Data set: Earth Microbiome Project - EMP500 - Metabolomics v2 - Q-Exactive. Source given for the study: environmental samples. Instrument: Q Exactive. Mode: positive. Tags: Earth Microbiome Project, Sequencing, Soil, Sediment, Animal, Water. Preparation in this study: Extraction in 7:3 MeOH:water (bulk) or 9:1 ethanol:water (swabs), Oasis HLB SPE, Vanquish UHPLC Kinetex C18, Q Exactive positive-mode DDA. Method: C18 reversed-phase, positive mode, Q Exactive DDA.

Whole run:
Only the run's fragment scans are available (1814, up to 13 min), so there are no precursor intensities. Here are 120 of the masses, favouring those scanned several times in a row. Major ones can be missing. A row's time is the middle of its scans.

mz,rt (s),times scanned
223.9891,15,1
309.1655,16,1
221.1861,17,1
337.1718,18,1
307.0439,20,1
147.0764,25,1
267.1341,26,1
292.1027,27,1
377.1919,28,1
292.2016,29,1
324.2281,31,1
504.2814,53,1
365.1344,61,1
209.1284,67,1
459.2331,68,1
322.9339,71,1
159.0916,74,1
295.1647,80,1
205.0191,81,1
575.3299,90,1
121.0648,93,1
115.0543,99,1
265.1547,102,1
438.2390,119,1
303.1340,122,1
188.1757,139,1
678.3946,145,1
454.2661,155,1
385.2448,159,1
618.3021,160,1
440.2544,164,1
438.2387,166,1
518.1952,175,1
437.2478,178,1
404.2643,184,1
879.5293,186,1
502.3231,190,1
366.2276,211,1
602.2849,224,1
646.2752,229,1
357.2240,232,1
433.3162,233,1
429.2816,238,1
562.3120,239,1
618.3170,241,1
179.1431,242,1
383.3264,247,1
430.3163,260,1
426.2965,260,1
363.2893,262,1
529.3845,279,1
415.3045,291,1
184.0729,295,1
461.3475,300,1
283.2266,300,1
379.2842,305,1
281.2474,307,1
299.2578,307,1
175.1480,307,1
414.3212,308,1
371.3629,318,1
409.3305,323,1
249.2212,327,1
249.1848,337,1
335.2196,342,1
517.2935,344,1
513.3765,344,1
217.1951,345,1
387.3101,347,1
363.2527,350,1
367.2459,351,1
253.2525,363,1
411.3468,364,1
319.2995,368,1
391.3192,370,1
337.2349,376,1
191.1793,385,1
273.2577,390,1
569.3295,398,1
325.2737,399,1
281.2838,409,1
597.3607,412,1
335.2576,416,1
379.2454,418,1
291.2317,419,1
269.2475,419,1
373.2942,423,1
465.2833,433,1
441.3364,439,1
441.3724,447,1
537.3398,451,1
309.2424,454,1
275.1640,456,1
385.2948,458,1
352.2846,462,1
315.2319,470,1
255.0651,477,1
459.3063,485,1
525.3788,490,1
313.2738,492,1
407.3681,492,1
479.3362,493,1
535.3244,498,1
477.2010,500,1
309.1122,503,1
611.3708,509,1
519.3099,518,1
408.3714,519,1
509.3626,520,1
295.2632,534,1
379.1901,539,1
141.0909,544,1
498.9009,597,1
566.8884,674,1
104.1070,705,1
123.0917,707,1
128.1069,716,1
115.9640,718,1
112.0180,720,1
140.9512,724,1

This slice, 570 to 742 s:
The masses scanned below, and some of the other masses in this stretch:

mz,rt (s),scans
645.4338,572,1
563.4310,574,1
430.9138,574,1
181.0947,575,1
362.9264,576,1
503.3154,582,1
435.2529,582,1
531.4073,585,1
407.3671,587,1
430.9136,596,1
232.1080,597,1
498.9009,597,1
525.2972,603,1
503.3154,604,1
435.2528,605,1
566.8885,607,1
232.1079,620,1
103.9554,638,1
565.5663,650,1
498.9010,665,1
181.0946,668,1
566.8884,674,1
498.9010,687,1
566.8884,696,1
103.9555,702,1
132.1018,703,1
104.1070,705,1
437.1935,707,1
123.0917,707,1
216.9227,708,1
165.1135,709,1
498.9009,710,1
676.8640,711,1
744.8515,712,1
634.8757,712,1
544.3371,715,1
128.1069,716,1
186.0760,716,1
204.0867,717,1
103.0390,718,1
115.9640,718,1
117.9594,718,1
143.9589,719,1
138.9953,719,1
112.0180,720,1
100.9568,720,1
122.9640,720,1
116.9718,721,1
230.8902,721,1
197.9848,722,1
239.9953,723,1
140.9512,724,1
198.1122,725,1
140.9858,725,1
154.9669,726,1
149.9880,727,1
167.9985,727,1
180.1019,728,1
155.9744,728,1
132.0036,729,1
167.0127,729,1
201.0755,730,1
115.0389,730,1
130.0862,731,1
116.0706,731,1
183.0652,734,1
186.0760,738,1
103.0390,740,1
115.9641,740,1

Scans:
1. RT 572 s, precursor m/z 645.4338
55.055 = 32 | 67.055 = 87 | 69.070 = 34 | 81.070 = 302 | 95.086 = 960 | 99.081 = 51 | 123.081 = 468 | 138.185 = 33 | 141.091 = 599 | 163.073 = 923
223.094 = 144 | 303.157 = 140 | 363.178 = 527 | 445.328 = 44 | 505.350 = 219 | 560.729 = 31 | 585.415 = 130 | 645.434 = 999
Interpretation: C36H62NaO8+; most likely C36H62O8 as [M+Na]+. No structure assigned.
Fragment ions: 67.055 = C5H7+; 81.070 = C6H9+; 95.086 = C7H11+; 99.081 = C6H11O+; 123.081 = C8H11O+; 141.091 = C8H13O2+; 163.073 = C8H12NaO2+; 223.094 = C10H16NaO4+; 303.157 = C16H24NaO4+; 363.178 = C18H28NaO6+; 445.328 = C26H46NaO4+; 505.350 = C28H50NaO6+; 585.415 = C36H57O6+; 645.434 = C36H62NaO8+ (precursor)

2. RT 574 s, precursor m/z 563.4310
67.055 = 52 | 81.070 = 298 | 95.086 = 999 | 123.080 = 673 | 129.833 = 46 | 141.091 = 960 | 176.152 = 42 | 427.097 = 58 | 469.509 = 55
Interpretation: Formula only (level 4): C34H58O6, [M+H]+.
Fragment ions: 67.055 = C5H7+; 81.070 = C6H9+; 95.086 = C7H11+; 123.080 = C8H11O+; 141.091 = C8H13O2+

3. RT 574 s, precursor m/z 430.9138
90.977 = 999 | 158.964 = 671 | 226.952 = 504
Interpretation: Likely salt cluster ion.

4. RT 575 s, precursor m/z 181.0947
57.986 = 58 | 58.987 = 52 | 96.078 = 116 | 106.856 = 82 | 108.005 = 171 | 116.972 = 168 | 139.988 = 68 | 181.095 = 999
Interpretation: Best ion formula, uncertain: C7H14N2NaO2+.

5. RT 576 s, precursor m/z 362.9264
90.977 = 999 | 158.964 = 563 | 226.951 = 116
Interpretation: Likely salt cluster ion.

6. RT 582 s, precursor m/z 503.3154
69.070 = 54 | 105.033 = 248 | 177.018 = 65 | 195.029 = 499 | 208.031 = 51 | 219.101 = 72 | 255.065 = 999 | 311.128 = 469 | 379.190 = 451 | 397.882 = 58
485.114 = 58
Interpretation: Best ion formula, uncertain: C33H43O4+.
Fragment ions: 69.070 = C5H9+; 105.033 = C7H5O+; 177.018 = C9H5O4+; 219.101 = C13H15O3+; 255.065 = C15H11O4+; 311.128 = C19H19O4+; 379.190 = C24H27O4+

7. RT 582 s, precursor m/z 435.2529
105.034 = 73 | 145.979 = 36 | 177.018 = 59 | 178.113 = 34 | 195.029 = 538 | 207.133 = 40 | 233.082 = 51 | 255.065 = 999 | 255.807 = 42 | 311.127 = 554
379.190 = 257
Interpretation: C28H35O4+; most likely C28H34O4 as [M+H]+. No structure assigned.
Fragment ions: 105.034 = C7H5O+; 177.018 = C9H5O4+; 233.082 = C13H13O4+; 255.065 = C15H11O4+; 311.127 = C19H19O4+; 379.190 = C24H27O4+ (C4H8 lost)

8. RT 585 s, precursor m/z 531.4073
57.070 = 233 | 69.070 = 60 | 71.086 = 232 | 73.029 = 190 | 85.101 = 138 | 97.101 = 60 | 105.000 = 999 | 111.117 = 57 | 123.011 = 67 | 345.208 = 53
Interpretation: [M+H]+ of C30H58O5S; probably CCCCCCCCCCCCOC(=O)CCSCCC(=O)OCCCCCCC(O)CCCCC or a near isomer.
Fragment ions: 57.070 = C4H9+; 69.070 = C5H9+; 71.086 = C5H11+; 73.029 = C3H5O2+; 85.101 = C6H13+; 97.101 = C7H13+; 105.000 = C3H5O2S+; 111.117 = C8H15+; 123.011 = C3H7O3S+

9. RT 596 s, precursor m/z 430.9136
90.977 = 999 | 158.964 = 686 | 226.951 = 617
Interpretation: Likely salt cluster ion.

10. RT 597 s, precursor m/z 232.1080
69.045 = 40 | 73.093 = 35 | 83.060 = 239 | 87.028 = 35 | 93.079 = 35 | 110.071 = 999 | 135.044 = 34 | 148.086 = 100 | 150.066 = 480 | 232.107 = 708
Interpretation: The ion is C12H14N3O2+.
Fragment ions: 69.045 = C3H5N2+; 83.060 = C4H7N2+; 110.071 = C5H8N3+; 148.086 = C8H10N3+ (C4H4O2 lost); 150.066 = C7H8N3O+ (C5H6O lost); 232.107 = C12H14N3O2+ (precursor)

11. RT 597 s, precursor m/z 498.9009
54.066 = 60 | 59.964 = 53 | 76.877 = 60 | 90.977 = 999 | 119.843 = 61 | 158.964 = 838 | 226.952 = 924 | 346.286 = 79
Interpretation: Likely salt cluster ion.

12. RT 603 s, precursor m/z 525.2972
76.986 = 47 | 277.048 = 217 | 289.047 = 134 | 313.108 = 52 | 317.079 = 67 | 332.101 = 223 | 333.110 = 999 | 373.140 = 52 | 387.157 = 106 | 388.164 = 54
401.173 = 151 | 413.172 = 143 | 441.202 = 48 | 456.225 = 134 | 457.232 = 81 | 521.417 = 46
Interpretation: C33H42NaO4+; most likely C33H42O4 as [M+Na]+. No structure assigned.
Fragment ions: 277.048 = C15H10NaO4+; 289.047 = C16H10NaO4+; 317.079 = C18H14NaO4+; 333.110 = C19H18NaO4+; 373.140 = C22H22NaO4+; 387.157 = C23H24NaO4+; 401.173 = C24H26NaO4+; 413.172 = C25H26NaO4+; 441.202 = C27H30NaO4+ (C6H12 lost)

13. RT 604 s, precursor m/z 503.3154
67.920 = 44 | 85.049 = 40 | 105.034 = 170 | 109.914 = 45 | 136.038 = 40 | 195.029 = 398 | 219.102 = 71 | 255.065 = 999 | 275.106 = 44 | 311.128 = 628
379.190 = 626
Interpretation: Best ion formula, uncertain: C33H43O4+.
Fragment ions: 105.034 = C7H5O+; 219.102 = C13H15O3+; 255.065 = C15H11O4+; 275.106 = C19H15O2+; 311.128 = C19H19O4+; 379.190 = C24H27O4+

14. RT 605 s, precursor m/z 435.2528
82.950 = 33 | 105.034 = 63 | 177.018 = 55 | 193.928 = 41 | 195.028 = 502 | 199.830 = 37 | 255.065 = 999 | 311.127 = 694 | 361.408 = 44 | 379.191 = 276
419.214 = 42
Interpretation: C28H35O4+; most likely C28H34O4 as [M+H]+. No structure assigned.
Fragment ions: 105.034 = C7H5O+; 177.018 = C9H5O4+; 255.065 = C15H11O4+; 311.127 = C19H19O4+; 379.191 = C24H27O4+ (C4H8 lost)

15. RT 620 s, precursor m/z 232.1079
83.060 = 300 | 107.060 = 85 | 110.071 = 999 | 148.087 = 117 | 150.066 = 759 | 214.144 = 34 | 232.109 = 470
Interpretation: The ion is C12H14N3O2+.
Fragment ions: 83.060 = C4H7N2+; 107.060 = C6H7N2+; 110.071 = C5H8N3+; 148.087 = C8H10N3+ (C4H4O2 lost); 150.066 = C7H8N3O+ (C5H6O lost); 232.109 = C12H14N3O2+ (precursor)

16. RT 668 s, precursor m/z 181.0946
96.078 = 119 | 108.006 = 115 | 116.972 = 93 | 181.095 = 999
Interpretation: C7H14N2NaO2+; most likely C7H14N2O2 as [M+Na]+. No structure assigned.
Structure candidates for C7H14N2O2 [M+Na]+, most likely first: 28% N-(diethylcarbamoyl)acetamide, CCN(CC)C(=O)NC(C)=O; 72% not listed
Fragment ions: 96.078 = C4H11NNa+ (C3H3NO2 lost); 108.006 = C3H3NNaO2+ (C4H11N lost); 181.095 = C7H14N2NaO2+ (precursor)

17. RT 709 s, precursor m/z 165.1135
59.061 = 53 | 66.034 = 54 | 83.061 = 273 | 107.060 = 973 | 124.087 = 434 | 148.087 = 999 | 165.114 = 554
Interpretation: The ion is C8H13N4+.
Fragment ions: 59.061 = C2H7N2+; 66.034 = C4H4N+ (C4H9N3 lost); 83.061 = C4H7N2+ (C4H6N2 lost); 107.060 = C6H7N2+ (C2H6N2 lost); 124.087 = C6H10N3+ (C2H3N lost); 148.087 = C8H10N3+ (NH3 lost); 165.114 = C8H13N4+ (precursor)

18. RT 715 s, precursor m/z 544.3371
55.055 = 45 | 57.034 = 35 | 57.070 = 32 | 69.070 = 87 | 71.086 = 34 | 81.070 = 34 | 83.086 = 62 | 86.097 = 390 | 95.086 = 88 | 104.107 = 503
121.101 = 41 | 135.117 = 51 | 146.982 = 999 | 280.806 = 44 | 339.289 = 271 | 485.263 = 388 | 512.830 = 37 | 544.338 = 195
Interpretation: Level 3: C26H52NO7P | [M+Na]+ | LPC 18:1 or isomer. The chain is known only by its carbons and double bonds.
Fragment ions: 81.070 = C6H9+; 83.086 = C6H11+; 86.097 = C5H12N+; 95.086 = C7H11+; 104.107 = C5H14NO+; 146.982 = C2H5NaO4P+; 339.289 = C21H39O3+; 485.263 = C23H43NaO7P+ (C3H9N lost); 544.338 = C26H52NNaO7P+ (precursor)

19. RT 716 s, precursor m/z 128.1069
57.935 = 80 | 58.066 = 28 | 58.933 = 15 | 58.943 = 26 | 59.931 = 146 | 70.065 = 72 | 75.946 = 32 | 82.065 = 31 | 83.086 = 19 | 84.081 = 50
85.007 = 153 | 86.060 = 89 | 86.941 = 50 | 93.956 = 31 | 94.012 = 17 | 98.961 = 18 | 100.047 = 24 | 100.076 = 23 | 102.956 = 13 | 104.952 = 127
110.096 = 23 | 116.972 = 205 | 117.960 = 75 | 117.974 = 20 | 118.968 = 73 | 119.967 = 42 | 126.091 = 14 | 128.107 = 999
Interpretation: Best ion formula, uncertain: C7H14NO+.

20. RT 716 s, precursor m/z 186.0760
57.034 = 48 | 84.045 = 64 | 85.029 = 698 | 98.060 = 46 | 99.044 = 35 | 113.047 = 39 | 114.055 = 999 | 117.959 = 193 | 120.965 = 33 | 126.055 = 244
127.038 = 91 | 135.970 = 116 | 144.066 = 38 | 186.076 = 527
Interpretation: The ion is C8H12NO4+.
Fragment ions: 57.034 = C3H5O+; 84.045 = C4H6NO+; 85.029 = C4H5O2+; 98.060 = C5H8NO+ (C3H4O3 lost); 114.055 = C5H8NO2+ (C3H4O2 lost); 126.055 = C6H8NO2+ (C2H4O2 lost); 127.038 = C6H7O3+ (C2H5NO lost); 186.076 = C8H12NO4+ (precursor)

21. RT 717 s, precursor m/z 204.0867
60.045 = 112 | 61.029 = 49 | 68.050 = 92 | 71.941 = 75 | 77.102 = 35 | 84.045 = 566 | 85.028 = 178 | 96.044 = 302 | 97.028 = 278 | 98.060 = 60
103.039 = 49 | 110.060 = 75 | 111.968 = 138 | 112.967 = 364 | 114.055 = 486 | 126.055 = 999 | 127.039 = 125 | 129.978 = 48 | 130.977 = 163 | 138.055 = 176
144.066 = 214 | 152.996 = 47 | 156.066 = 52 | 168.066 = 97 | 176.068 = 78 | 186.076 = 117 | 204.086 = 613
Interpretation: The ion is C8H14NO5+.
Fragment ions: 60.045 = C2H6NO+; 61.029 = C2H5O2+; 68.050 = C4H6N+; 84.045 = C4H6NO+; 85.028 = C4H5O2+; 96.044 = C5H6NO+; 97.028 = C5H5O2+; 98.060 = C5H8NO+; 103.039 = C4H7O3+; 110.060 = C6H8NO+ (C2H6O4 lost); 114.055 = C5H8NO2+ (C3H6O3 lost); 126.055 = C6H8NO2+ (C2H6O3 lost); 127.039 = C6H7O3+ (C2H7NO2 lost); 138.055 = C7H8NO2+; 144.066 = C6H10NO3+ (C2H4O2 lost); 156.066 = C7H10NO3+ (CH4O2 lost); 168.066 = C8H10NO3+ (2 H2O lost); 186.076 = C8H12NO4+ (H2O lost); 204.086 = C8H14NO5+ (precursor)

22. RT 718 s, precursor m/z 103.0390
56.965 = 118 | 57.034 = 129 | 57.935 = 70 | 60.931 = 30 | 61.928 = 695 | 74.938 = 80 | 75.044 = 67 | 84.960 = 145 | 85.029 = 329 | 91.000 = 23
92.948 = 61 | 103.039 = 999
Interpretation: C4H7O3+; most likely C4H6O3 as [M+H]+. No structure assigned.

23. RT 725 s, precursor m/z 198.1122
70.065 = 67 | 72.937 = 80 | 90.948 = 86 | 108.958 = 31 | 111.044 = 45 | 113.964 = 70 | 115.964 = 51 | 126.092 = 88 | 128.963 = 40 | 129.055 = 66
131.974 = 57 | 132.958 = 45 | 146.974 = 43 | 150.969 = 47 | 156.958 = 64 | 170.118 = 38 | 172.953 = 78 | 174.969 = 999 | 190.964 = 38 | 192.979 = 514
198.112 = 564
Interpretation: Best ion formula, uncertain: C10H16NO3+. This ion alone may not settle the call. Much of the strong signal is not assigned to this ion.

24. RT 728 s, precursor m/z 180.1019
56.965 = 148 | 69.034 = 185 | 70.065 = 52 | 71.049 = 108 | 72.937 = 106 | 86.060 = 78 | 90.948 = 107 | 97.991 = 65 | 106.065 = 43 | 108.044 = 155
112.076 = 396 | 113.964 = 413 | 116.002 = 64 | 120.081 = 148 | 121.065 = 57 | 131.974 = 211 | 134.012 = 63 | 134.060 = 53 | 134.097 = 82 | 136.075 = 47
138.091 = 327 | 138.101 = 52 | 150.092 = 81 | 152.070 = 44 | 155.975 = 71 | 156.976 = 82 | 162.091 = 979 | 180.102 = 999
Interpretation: C10H14NO2+; most likely C10H13NO2 as [M+H]+. No structure assigned.
Fragment ions: 69.034 = C4H5O+; 70.065 = C4H8N+; 71.049 = C4H7O+; 86.060 = C4H8NO+ (C6H6O lost); 106.065 = C7H8N+ (C3H6O2 lost); 108.044 = C6H6NO+ (C4H8O lost); 112.076 = C6H10NO+ (C4H4O lost); 120.081 = C8H10N+ (C2H4O2 lost); 121.065 = C8H9O+ (C2H5NO lost); 134.060 = C8H8NO+ (C2H6O lost); 134.097 = C9H12N+ (CH2O2 lost); 136.075 = C8H10NO+ (C2H4O lost); 138.091 = C8H12NO+ (C2H2O lost); 150.092 = C9H12NO+ (CH2O lost); 152.070 = C8H10NO2+ (C2H4 lost); 162.091 = C10H12NO+ (H2O lost); 180.102 = C10H14NO2+ (precursor)

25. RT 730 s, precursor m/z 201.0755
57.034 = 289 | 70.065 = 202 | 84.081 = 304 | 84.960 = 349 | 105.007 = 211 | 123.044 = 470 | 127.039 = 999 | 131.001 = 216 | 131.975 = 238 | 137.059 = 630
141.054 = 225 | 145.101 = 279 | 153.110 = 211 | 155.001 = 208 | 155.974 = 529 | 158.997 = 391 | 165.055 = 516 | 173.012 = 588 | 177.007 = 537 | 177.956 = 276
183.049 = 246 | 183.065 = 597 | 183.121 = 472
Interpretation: Mass differences fit H2O to 183.065, 2 H2O to 165.055, C2H4O2 to 141.054, CH2O2 + H2O to 137.059. Low-mass fragments fit 127.039 C6H7O3+, 123.044 C7H7O2+, 70.065 C4H8N+, 57.034 C3H5O+.

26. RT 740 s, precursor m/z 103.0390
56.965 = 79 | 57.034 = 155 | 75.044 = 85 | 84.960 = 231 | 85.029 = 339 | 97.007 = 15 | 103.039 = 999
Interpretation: C4H7O3+; most likely C4H6O3 as [M+H]+. No structure assigned.
Structure candidates for C4H6O3 [M+H]+, most likely first: 8% Acetoacetic acid, CC(=O)CC(=O)O; 6% O=C1CC(O)CO1; 5% 3,4-dihydroxybut-3-en-2-one, CC(=O)C(O)=CO; 81% not listed
Fragment ions: 57.034 = C3H5O+ (CH2O2 lost); 75.044 = C3H7O2+ (CO lost); 85.029 = C4H5O2+ (H2O lost); 103.039 = C4H7O3+ (precursor)

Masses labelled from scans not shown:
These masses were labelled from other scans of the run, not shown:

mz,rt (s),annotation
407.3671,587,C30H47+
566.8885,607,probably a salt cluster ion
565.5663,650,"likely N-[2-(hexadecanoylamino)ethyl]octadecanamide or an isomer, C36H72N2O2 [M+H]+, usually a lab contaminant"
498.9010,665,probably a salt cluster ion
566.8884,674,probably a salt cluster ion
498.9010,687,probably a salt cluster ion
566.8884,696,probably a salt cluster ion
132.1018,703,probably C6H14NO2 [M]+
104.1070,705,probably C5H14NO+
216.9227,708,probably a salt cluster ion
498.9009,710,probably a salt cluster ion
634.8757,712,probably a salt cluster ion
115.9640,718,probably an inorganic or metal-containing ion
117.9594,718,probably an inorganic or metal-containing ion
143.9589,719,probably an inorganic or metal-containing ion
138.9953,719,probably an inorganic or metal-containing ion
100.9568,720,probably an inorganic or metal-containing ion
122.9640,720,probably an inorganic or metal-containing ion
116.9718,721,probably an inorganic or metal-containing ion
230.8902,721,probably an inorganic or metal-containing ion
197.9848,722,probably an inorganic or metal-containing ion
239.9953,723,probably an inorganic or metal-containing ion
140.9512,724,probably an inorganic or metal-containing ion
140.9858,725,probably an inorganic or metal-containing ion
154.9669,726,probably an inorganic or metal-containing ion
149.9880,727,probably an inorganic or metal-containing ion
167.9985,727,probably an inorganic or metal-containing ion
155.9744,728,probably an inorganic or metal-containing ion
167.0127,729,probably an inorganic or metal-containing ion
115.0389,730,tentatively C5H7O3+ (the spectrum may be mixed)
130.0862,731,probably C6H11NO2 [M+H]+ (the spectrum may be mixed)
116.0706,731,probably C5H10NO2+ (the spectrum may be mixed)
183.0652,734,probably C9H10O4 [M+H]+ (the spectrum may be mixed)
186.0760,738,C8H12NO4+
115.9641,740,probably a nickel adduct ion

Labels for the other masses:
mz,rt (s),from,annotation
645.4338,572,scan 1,probably C36H62O8 [M+Na]+
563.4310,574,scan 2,probably C34H58O6 [M+H]+
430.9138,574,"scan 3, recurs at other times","probably a salt cluster ion (perhaps background, or a peak's tail)"
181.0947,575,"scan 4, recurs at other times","tentatively C7H14N2NaO2+ (perhaps background, or a peak's tail)"
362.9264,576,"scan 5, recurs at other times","probably a salt cluster ion (perhaps background, or a peak's tail)"
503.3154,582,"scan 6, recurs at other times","tentatively C33H43O4+ (perhaps background, or a peak's tail)"
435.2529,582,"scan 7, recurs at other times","probably C28H34O4 [M+H]+ (perhaps background, or a peak's tail)"
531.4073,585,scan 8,"likely CCCCCCCCCCCCOC(=O)CCSCCC(=O)OCCCCCCC(O)CCCCC or an isomer, C30H58O5S [M+H]+, usually a lab contaminant"
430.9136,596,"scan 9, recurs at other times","probably a salt cluster ion (perhaps background, or a peak's tail)"
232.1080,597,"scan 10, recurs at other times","C12H14N3O2+ (perhaps background, or a peak's tail)"
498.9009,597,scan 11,probably a salt cluster ion
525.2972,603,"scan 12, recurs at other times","probably C33H42O4 [M+Na]+ (perhaps background, or a peak's tail)"
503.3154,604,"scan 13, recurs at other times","tentatively C33H43O4+ (perhaps background, or a peak's tail)"
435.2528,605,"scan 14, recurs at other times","probably C28H34O4 [M+H]+ (perhaps background, or a peak's tail)"
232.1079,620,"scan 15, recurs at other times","C12H14N3O2+ (perhaps background, or a peak's tail)"
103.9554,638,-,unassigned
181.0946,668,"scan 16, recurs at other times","probably C7H14N2O2 [M+Na]+ (perhaps background, or a peak's tail)"
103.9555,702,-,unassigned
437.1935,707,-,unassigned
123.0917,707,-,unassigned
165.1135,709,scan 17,C8H13N4+
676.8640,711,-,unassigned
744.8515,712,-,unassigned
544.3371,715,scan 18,"tentatively LPC 18:1 or an isomer, C26H52NO7P [M+Na]+"
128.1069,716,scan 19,tentatively C7H14NO+
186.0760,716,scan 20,C8H12NO4+
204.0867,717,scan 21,C8H14NO5+
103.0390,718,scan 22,probably C4H6O3 [M+H]+
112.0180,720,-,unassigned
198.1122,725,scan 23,tentatively C10H16NO3+ (the spectrum may be mixed)
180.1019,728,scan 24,probably C10H13NO2 [M+H]+
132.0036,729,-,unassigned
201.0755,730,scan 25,unassigned
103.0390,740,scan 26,probably C4H6O3 [M+H]+